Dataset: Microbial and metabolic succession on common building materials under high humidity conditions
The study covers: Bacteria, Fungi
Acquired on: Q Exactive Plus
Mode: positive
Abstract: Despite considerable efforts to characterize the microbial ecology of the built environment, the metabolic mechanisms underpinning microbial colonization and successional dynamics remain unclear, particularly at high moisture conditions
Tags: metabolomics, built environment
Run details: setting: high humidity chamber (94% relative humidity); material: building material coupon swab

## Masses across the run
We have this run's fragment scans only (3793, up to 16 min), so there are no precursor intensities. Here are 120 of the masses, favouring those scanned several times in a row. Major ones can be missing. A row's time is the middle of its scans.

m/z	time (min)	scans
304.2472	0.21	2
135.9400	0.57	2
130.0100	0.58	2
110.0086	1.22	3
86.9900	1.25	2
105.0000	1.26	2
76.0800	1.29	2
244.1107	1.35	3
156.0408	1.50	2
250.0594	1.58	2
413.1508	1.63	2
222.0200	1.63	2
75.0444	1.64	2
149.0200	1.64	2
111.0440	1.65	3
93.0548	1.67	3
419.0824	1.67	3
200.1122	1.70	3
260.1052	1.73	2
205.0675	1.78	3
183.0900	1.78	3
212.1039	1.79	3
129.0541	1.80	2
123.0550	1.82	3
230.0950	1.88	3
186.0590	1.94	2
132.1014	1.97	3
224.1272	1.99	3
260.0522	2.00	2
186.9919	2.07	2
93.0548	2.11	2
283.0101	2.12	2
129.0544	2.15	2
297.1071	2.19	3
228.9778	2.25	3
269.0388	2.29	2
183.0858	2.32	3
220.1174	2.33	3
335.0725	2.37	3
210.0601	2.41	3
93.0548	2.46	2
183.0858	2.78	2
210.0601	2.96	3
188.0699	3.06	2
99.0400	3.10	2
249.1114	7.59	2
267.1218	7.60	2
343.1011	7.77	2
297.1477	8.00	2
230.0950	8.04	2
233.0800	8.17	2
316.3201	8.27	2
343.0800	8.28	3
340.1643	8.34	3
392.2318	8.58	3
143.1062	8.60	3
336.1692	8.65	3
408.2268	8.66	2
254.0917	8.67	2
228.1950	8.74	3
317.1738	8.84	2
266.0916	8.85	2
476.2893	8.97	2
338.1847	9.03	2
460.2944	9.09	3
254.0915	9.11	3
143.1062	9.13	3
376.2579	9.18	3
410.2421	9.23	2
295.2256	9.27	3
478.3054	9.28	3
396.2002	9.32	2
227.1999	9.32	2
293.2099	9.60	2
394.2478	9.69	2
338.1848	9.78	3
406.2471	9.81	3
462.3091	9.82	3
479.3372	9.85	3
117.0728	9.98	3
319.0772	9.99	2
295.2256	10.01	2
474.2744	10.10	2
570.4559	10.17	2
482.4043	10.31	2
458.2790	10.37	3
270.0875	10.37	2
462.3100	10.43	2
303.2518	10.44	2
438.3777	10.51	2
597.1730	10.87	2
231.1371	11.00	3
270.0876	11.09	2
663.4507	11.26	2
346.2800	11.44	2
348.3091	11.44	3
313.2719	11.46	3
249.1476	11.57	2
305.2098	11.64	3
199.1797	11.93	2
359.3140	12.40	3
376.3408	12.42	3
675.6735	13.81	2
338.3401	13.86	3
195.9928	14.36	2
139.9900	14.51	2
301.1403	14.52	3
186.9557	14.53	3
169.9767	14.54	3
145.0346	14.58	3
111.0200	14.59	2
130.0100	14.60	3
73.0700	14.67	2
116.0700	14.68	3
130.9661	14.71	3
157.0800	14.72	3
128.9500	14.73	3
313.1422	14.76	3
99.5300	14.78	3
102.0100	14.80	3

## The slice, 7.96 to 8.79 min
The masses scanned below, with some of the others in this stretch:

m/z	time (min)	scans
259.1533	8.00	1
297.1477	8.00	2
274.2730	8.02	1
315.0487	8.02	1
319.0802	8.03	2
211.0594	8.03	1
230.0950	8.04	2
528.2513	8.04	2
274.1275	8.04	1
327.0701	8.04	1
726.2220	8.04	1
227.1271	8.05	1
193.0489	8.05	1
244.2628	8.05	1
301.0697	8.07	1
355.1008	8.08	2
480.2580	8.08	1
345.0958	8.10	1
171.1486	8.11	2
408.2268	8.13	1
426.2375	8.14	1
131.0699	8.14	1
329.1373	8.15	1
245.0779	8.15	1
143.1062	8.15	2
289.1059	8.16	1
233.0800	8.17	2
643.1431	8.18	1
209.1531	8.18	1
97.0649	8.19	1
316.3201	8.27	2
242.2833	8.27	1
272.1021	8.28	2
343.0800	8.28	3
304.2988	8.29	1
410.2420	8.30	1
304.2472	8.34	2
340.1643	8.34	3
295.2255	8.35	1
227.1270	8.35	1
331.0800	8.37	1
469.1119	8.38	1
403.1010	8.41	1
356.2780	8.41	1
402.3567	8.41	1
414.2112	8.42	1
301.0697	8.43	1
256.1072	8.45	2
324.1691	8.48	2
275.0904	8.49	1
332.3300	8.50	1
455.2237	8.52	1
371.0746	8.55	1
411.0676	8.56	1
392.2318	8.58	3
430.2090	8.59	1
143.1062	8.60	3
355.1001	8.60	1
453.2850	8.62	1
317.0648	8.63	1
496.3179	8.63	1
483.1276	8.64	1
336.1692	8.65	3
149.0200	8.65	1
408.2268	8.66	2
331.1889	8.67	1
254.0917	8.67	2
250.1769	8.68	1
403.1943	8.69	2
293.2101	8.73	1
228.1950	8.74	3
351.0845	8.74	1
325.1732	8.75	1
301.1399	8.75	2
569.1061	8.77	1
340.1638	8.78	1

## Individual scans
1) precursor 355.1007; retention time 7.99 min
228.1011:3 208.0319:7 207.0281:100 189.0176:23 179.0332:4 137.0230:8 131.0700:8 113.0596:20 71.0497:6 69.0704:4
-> C16H19O9+; most likely C16H18O9 as [M+H]+. No structure assigned. (p = 0.96).
Peaks: 69.0704 C5H9+; 71.0497 C4H7O+; 113.0596 C6H9O2+; 131.0700 C6H11O3+; 137.0230 C7H5O3+; 179.0332 C9H7O4+ (loss of C7H12O5); 207.0281 C10H7O5+ (loss of C6H12O4)

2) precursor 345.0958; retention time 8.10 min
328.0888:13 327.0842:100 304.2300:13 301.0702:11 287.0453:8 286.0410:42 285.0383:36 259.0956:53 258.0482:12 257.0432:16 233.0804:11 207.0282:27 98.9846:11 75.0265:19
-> C18H17O7+; most likely C18H16O7 as [M+H]+. No structure assigned.

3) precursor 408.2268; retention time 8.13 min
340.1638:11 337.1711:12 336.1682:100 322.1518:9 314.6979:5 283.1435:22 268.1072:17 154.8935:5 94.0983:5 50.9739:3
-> Best ion formula, uncertain: C24H30N3O3+. Another ion of the same compound would help confirm this.

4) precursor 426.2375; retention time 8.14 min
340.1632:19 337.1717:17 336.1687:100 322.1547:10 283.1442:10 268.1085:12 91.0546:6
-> [M+H]+ of C24H31N3O4; a weak lead is Dihydroxyisoechinulin a, C=CC(C)(C)c1[nH]c2ccc(CC(O)C(C)(C)O)cc2c1C=C1NC(=O)C(C)NC1=O or something close to it. (p = 0.50). Class: Carboxylic acids and derivatives.
Chance of each structure for C24H31N3O4 [M+H]+: Dihydroxyisoechinulin a, C=CC(C)(C)c1[nH]c2ccc(CC(O)C(C)(C)O)cc2c1C=C1NC(=O)C(C)NC1=O 0.12; Rubrumazine B, C=CC(C)(C)c1[nH]c2c(CC(O)C(C)(C)O)cccc2c1C=C1NC(=O)C(C)NC1=O 0.11; not listed 0.77
Peaks: 91.0546 C7H7+; 268.1085 C15H14N3O2+ (loss of C9H18O2); 283.1442 C17H19N2O2+ (loss of C7H13NO2); 322.1547 C19H20N3O2+ (loss of C5H12O2); 336.1687 C20H22N3O2+ (loss of C4H10O2)

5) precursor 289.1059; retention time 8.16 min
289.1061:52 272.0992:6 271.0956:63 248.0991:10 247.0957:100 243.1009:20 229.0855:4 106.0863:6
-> C16H17O5+; most likely C16H16O5 as [M+H]+. No structure assigned. (p = 0.97).
Chance of each structure for C16H16O5 [M+H]+: COc1cc(O)cc2cc3c(c(O)c12)C(=O)CC(C)(O)C3 0.07; Torosachrysone, COc1cc(O)c2c(O)c3c(cc2c1)CC(C)(O)CC3=O 0.04; not listed 0.89
Peaks: 243.1009 C15H15O3+ (loss of CH2O2); 247.0957 C14H15O4+ (loss of C2H2O); 271.0956 C16H15O4+ (loss of H2O); 289.1061 C16H17O5+ (precursor)

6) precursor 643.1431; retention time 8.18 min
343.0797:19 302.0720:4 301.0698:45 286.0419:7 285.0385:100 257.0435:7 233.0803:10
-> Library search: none. Candidate ion formulas, none certain: C34H27O13+, score 0.57; C22H31N2O20+, score 0.11. Top candidate: [M+H]+ of C34H26O13. Under C34H27O13+: assigned ions: 343.0797 C18H15O7+, 301.0698 C16H13O6+, 285.0385 C15H9O6+, 257.0435 C14H9O5+, 233.0803 C13H13O4+.

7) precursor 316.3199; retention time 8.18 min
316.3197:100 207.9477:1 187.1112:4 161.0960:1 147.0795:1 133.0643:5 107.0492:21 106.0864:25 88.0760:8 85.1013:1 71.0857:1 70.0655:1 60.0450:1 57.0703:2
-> The ion is C19H42NO2+. (p = 0.95). Class: Fatty Acyls.
Peaks: 57.0703 C4H9+; 85.1013 C6H13+; 316.3197 C19H42NO2+ (precursor)

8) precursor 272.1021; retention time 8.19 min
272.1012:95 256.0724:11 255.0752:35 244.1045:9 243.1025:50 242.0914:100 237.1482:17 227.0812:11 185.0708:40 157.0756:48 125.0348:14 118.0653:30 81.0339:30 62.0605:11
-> C14H14N3O3+; most likely C14H13N3O3 as [M+H]+. No structure assigned. (p = 0.86).
Chance of each structure for C14H13N3O3 [M+H]+: O=C1NC(CO)C(O)=NC1=Cc1c[nH]c2ccccc12 (in silico) 0.11; 3-(2-hydroxyethylamino)-4-(1H-indol-3-yl)pyrrole-2,5-dione, O=C1NC(=O)C(c2c[nH]c3ccccc23)=C1NCCO 0.07; not listed 0.82
Peaks: 62.0605 C2H8NO+; 81.0339 C5H5O+ (loss of C9H9N3O2); 118.0653 C8H8N+ (loss of C6H6N2O3); 125.0348 C5H5N2O2+ (loss of C9H9NO); 157.0756 C10H9N2+ (loss of C4H5NO3); 185.0708 C11H9N2O+ (loss of C3H5NO2); 227.0812 C13H11N2O2+ (loss of CH3NO); 242.0914 C13H12N3O2+ (loss of CH2O); 255.0752 C14H11N2O3+ (loss of NH3); 256.0724 C13H10N3O3+ (loss of CH4); 272.1012 C14H14N3O3+ (precursor)

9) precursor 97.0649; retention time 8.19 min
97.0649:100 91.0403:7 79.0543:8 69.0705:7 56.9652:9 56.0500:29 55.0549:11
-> Best ion formula, uncertain: C6H9O+. A better scan would help confirm this.

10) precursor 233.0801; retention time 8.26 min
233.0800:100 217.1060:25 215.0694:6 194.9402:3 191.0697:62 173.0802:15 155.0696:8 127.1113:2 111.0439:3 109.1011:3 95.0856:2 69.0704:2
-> C13H13O4+; most likely C13H12O4 as [M+H]+. No structure assigned. (p = 0.92). Class: Benzopyrans.
Chance of each structure for C13H12O4 [M+H]+: Cassiachromone, CC(=O)Cc1cc(O)cc2oc(C)cc(=O)c12 0.08; Aloesone, CC(=O)Cc1cc(=O)c2c(C)cc(O)cc2o1 0.04; not listed 0.88
Peaks: 111.0439 C6H7O2+ (loss of C7H6O2); 191.0697 C11H11O3+ (loss of C2H2O); 215.0694 C13H11O3+ (loss of H2O); 233.0800 C13H13O4+ (precursor)

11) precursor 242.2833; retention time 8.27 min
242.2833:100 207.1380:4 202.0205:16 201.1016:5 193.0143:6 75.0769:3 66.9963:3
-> The ion is C16H36N+.

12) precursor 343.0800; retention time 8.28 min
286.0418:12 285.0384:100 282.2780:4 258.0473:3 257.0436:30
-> C18H15O7+; most likely C18H14O7 as [M+H]+. No structure assigned. (p = 0.77).
Peaks: 257.0436 C14H9O5+ (loss of C4H6O2); 285.0384 C15H9O6+ (loss of C3H6O)

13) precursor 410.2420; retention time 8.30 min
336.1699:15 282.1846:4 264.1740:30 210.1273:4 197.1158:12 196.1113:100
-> C24H32N3O3+; most likely C24H31N3O3 as [M+H]+. No structure assigned. (p = 0.98). Class: Carboxylic acids and derivatives.
Peaks: 196.1113 C14H14N+; 210.1273 C15H16N+; 264.1740 C19H22N+ (loss of C5H10N2O3); 336.1699 C20H22N3O2+ (loss of C4H10O)

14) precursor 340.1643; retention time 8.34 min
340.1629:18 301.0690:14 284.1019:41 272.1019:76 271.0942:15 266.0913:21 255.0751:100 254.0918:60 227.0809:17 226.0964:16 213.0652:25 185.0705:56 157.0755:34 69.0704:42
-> C19H22N3O3+; most likely C19H21N3O3 as [M+H]+. No structure assigned. (p = 0.96).
Chance of each structure for C19H21N3O3 [M+H]+: C=CC(C)(C)c1[nH]c2ccccc2c1C=C1NC(=O)C(C)(O)NC1=O 0.16; Cristatumin A, C=CC(C)(C)c1[nH]c2ccccc2c1C=C1NC(=O)C(CO)NC1=O 0.06; not listed 0.78
Peaks: 69.0704 C5H9+; 157.0755 C10H9N2+ (loss of C9H13NO3); 185.0705 C11H9N2O+ (loss of C8H13NO2); 213.0652 C12H9N2O2+ (loss of C7H13NO); 226.0964 C13H12N3O+ (loss of C6H10O2); 227.0809 C13H11N2O2+ (loss of C6H11NO); 254.0918 C14H12N3O2+ (loss of C5H10O); 255.0751 C14H11N2O3+ (loss of C5H11N); 266.0913 C15H12N3O2+ (loss of C4H10O); 271.0942 C14H13N3O3+•; 272.1019 C14H14N3O3+ (loss of C5H8); 284.1019 C15H14N3O3+ (loss of C4H8); 340.1629 C19H22N3O3+ (precursor)

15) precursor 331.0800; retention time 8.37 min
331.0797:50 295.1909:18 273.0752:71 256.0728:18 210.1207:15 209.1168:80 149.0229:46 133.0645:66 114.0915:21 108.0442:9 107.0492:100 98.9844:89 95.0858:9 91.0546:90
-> Best ion formula, uncertain: C17H15O7+. (p = 0.59).
Peaks: 91.0546 C7H7+; 107.0492 C7H7O+; 133.0645 C9H9O+ (loss of C8H6O6); 149.0229 C8H5O3+ (loss of C9H10O4); 256.0728 C15H12O4+•; 273.0752 C15H13O5+ (loss of C2H2O2); 331.0797 C17H15O7+ (precursor)

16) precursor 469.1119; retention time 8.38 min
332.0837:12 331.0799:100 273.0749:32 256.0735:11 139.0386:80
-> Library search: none. No confident formula.

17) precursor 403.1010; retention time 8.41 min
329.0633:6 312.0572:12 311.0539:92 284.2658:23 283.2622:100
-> C20H19O9+; most likely C20H18O9 as [M+H]+. No structure assigned. Much of the strong signal is not assigned to this ion.

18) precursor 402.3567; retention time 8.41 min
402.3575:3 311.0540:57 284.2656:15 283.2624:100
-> Best ion formula, uncertain: C23H48NO4+. (p = 0.78).
Peaks: 283.2624 C18H35O2+ (loss of C5H13NO2); 402.3575 C23H48NO4+ (precursor)

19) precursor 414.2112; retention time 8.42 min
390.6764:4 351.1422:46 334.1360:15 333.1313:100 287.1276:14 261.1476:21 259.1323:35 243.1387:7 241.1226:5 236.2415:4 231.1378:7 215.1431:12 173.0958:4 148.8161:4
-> C20H32NO8+; most likely C20H28O8 as [M+NH4]+. No structure assigned. (p = 0.88).
Peaks: 173.0958 C12H13O+; 215.1431 C15H19O+ (loss of C5H13NO7); 231.1378 C15H19O2+ (loss of C5H13NO6); 261.1476 C16H21O3+ (loss of C4H11NO5); 287.1276 C17H19O4+; 333.1313 C18H21O6+; 351.1422 C18H23O7+

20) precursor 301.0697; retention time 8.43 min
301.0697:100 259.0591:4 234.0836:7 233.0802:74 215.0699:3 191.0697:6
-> The ion is C16H13O6+. (p = 0.99).
Peaks: 259.0591 C14H11O5+ (loss of C2H2O); 301.0697 C16H13O6+ (precursor)

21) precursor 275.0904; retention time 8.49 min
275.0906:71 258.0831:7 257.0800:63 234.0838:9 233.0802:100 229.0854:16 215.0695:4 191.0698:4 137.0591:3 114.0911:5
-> C15H15O5+; most likely C15H14O5 as [M+H]+. No structure assigned. (p = 0.94).
Chance of each structure for C15H14O5 [M+H]+: atrochrysone, CC1(O)CC(=O)c2c(cc3cc(O)cc(O)c3c2O)C1 0.08; 3,6,9-trihydroxy-3,7-dimethyl-2H-benzo[f]chromen-1-one, Cc1cc(O)cc2c3c(cc(O)c12)OC(C)(O)CC3=O 0.07; not listed 0.85
Peaks: 229.0854 C14H13O3+ (loss of CH2O2); 233.0802 C13H13O4+ (loss of C2H2O); 257.0800 C15H13O4+ (loss of H2O); 275.0906 C15H15O5+ (precursor)

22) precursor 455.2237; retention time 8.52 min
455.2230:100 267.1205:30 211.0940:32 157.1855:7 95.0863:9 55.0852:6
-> The ion is C21H36NaO9+. (p = 0.94).
Peaks: 95.0863 C7H11+; 211.0940 C9H16NaO4+; 267.1205 C12H20NaO5+ (loss of C9H16O4); 455.2230 C21H36NaO9+ (precursor)

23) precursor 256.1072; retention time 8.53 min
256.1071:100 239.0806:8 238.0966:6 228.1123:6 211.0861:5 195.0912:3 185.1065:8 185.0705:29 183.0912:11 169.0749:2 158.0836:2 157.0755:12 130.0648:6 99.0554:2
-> The ion is C14H14N3O2+. (p = 1.00).
Peaks: 99.0554 C4H7N2O+ (loss of C10H7NO); 130.0648 C9H8N+ (loss of C5H6N2O2); 157.0755 C10H9N2+ (loss of C4H5NO2); 169.0749 C11H9N2+ (loss of C3H5NO2); 183.0912 C12H11N2+ (loss of C2H3NO2); 185.0705 C11H9N2O+ (loss of C3H5NO); 185.1065 C12H13N2+ (loss of C2HNO2); 195.0912 C13H11N2+ (loss of CH3NO2); 211.0861 C13H11N2O+ (loss of CH3NO); 228.1123 C13H14N3O+ (loss of CO); 238.0966 C14H12N3O+ (loss of H2O); 239.0806 C14H11N2O2+ (loss of NH3); 256.1071 C14H14N3O2+ (precursor)

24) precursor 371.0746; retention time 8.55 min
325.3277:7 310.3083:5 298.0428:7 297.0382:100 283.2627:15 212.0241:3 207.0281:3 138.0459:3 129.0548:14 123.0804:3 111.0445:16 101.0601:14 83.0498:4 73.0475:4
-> Best ion formula, uncertain: C19H15O8+. (p = 0.58).
Peaks: 83.0498 C5H7O+; 111.0445 C6H7O2+; 297.0382 C16H9O6+ (loss of C3H6O2)

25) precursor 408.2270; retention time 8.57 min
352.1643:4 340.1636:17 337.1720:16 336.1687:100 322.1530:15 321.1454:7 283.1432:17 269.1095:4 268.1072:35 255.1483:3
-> C24H30N3O3+; most likely C24H29N3O3 as [M+H]+. No structure assigned. (p = 0.99).
Chance of each structure for C24H29N3O3 [M+H]+: Variecolorin M, C=CC(C)(C)c1[nH]c2c(CC=C(C)CO)cccc2c1C=C1NC(=O)C(C)NC1=O 0.09; C=CC(C)(C)c1[nH]c2ccc(CC3OC3(C)C)cc2c1C=C1NC(=O)C(C)NC1=O 0.04; variecolorin C, C=CC(C)(C)c1[nH]c2ccc(CC(O)C(=C)C)cc2c1C=C1NC(=O)C(C)NC1=O 0.04; not listed 0.83
Peaks: 268.1072 C15H14N3O2+ (loss of C9H16O); 283.1432 C17H19N2O2+ (loss of C7H11NO); 322.1530 C19H20N3O2+ (loss of C5H10O); 336.1687 C20H22N3O2+ (loss of C4H8O); 340.1636 C19H22N3O3+ (loss of C5H8)

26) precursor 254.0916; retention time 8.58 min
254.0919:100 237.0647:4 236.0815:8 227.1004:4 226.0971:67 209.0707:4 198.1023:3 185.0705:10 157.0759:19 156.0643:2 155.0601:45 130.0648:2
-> The ion is C14H12N3O2+. (p = 1.00).
Peaks: 155.0601 C10H7N2+ (loss of C4H5NO2); 157.0759 C10H9N2+ (loss of C4H3NO2); 185.0705 C11H9N2O+ (loss of C3H3NO); 198.1023 C12H12N3+ (loss of C2O2); 209.0707 C13H9N2O+ (loss of CH3NO); 226.0971 C13H12N3O+ (loss of CO); 236.0815 C14H10N3O+ (loss of H2O); 237.0647 C14H9N2O2+ (loss of NH3); 254.0919 C14H12N3O2+ (precursor)

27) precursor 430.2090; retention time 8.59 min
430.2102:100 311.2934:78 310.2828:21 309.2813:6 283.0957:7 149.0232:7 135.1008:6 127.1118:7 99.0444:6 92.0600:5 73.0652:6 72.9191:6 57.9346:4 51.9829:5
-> Appears at about the same time as scan 25, and the two masses fit one molecule, C24H29N3O3, as [M+H]+ there and [M+Na]+ here. The ion is then C24H29N3NaO3+.

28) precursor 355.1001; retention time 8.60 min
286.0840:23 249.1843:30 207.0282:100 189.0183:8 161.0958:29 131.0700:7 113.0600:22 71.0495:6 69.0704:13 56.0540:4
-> C16H19O9+; most likely C16H18O9 as [M+H]+. No structure assigned. (p = 0.93).
Peaks: 69.0704 C5H9+; 71.0495 C4H7O+; 113.0600 C6H9O2+; 131.0700 C6H11O3+; 161.0958 C11H13O+ (loss of C5H6O8); 207.0282 C10H7O5+ (loss of C6H12O4)

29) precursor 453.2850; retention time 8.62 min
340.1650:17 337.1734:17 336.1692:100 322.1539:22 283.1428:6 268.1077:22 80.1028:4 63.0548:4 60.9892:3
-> Best ion formula, uncertain: C26H37N4O3+. (p = 0.78).
Peaks: 268.1077 C15H14N3O2+ (loss of C11H23NO); 283.1428 C17H19N2O2+ (loss of C9H18N2O); 322.1539 C19H20N3O2+ (loss of C7H17NO); 336.1692 C20H22N3O2+ (loss of C6H15NO); 340.1650 C19H22N3O3+ (loss of C7H15N)

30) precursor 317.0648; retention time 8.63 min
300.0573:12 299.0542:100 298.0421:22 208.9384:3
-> The ion is C16H13O7+. (p = 1.00).
Peaks: 299.0542 C16H11O6+ (loss of H2O)

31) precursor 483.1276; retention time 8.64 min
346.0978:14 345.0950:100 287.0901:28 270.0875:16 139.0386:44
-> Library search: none. Candidate ion formulas, none certain: C17H29N2O10P2+, score 0.11.

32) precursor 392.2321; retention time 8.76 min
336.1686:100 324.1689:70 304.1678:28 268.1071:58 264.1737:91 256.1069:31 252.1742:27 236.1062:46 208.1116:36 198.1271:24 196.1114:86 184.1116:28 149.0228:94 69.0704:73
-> C24H30N3O2+; most likely C24H29N3O2 as [M+H]+. No structure assigned. (p = 0.99). Class: Carboxylic acids and derivatives.
Chance of each structure for C24H29N3O2 [M+H]+: Neoechinulin D, C=CC(C)(C)c1[nH]c2cc(CC=C(C)C)ccc2c1C=C1N=C(O)C(C)N=C1O 0.07; isoechinulin A, C=CC(C)(C)c1[nH]c2ccc(CC=C(C)C)cc2c1C=C1NC(=O)C(C)NC1=O 0.06; variecolorin G, C=CC(C)(C)c1[nH]c2c(CC=C(C)C)cccc2c1C=C1N=C(O)C(C)N=C1O 0.03; not listed 0.84
Peaks: 69.0704 C5H9+; 184.1116 C13H14N+; 196.1114 C14H14N+ (loss of C10H16N2O2); 198.1271 C14H16N+ (loss of C10H14N2O2); 208.1116 C15H14N+ (loss of C9H16N2O2); 236.1062 C16H14NO+ (loss of C8H16N2O); 252.1742 C18H22N+ (loss of C6H8N2O2); 256.1069 C14H14N3O2+ (loss of C10H16); 264.1737 C19H22N+ (loss of C5H8N2O2); 268.1071 C15H14N3O2+ (loss of C9H16); 304.1678 C21H22NO+ (loss of C3H8N2O); 324.1689 C19H22N3O2+ (loss of C5H8); 336.1686 C20H22N3O2+ (loss of C4H8)

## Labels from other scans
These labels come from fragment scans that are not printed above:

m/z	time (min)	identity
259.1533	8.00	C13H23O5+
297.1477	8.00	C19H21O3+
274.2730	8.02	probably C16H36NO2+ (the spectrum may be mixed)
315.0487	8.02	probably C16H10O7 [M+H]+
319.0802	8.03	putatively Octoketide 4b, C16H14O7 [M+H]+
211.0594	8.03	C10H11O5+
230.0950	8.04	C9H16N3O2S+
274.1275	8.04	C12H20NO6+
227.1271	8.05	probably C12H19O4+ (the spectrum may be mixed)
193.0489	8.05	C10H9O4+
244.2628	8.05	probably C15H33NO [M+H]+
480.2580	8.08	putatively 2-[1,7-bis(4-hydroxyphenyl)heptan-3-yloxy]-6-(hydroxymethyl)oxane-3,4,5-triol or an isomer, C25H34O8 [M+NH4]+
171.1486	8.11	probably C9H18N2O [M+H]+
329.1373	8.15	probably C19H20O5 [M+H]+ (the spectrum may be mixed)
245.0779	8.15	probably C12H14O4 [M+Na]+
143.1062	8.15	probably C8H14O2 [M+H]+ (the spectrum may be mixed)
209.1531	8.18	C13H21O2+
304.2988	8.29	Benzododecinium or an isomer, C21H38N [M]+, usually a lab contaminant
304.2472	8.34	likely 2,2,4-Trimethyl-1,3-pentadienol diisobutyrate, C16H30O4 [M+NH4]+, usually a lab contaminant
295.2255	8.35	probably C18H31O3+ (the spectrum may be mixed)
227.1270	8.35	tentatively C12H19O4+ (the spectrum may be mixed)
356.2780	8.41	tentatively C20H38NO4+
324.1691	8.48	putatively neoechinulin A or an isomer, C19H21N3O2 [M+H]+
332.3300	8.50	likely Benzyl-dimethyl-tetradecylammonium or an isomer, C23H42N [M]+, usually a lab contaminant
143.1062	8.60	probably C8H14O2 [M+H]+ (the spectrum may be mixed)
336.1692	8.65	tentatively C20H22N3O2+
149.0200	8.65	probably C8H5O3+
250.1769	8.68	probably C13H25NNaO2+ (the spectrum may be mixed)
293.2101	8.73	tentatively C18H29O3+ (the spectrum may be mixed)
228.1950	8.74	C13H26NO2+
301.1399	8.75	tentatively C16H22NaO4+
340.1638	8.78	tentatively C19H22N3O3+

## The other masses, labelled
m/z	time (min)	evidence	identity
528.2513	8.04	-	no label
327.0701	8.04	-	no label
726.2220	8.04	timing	probably [2M+NH4]+ of the molecule that gives 355.1008 (C16H18O9)
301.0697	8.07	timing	probably [M+H-H2O]+ of the molecule that gives 319.0802 (putatively Octoketide 4b)
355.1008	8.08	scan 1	probably C16H18O9 [M+H]+
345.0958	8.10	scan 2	probably C18H16O7 [M+H]+
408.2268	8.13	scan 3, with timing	probably [M+H-H2O]+ of the molecule that gives 426.2375 (tentatively Dihydroxyisoechinulin a or an isomer)
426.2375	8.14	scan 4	tentatively Dihydroxyisoechinulin a or an isomer, C24H31N3O4 [M+H]+
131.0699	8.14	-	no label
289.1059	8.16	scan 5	probably C16H16O5 [M+H]+
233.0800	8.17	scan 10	probably C13H12O4 [M+H]+
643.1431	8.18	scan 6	no label
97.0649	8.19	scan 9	tentatively C6H9O+
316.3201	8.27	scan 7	C19H42NO2+
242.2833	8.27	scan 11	probably C16H36N+
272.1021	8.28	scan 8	probably C14H13N3O3 [M+H]+
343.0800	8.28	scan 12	probably C18H14O7 [M+H]+
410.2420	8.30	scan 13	probably C24H31N3O3 [M+H]+
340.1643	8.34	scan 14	probably C19H21N3O3 [M+H]+
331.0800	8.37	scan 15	tentatively C17H15O7+
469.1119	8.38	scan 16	no label
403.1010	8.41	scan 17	probably C20H18O9 [M+H]+ (the spectrum may be mixed)
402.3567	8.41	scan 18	tentatively C23H48NO4+
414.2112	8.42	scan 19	probably C20H28O8 [M+NH4]+
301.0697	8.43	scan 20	C16H13O6+
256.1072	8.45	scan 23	C14H14N3O2+
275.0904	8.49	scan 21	probably C15H14O5 [M+H]+
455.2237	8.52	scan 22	C21H36NaO9+
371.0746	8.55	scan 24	tentatively C19H15O8+
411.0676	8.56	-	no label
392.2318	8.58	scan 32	probably C24H29N3O2 [M+H]+
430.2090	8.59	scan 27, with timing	probably [M+Na]+ of the molecule that gives 408.2268 (C24H29N3O3)
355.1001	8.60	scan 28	probably C16H18O9 [M+H]+
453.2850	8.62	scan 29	tentatively C26H37N4O3+
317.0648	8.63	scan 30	C16H13O7+
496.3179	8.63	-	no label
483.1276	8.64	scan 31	no label
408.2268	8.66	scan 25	probably C24H29N3O3 [M+H]+
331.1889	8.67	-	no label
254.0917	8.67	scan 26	C14H12N3O2+
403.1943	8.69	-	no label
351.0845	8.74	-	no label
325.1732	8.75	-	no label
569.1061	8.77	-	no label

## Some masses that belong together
- At 8.03 min, 2 masses probably come from one molecule, putatively Octoketide 4b (C16H14O7): 319.0802 [M+H]+ and 301.0697 [M+H-H2O]+.
- At 8.08 min, 2 masses probably come from one molecule, C16H18O9: 355.1008 [M+H]+ and 726.2220 [2M+NH4]+.
- At 8.14 min, 2 masses probably come from one molecule, tentatively Dihydroxyisoechinulin a or an isomer (C24H31N3O4): 426.2375 [M+H]+ and 408.2268 [M+H-H2O]+.
- At 8.66 min, 2 masses probably come from one molecule, C24H29N3O3: 408.2268 [M+H]+ and 430.2090 [M+Na]+.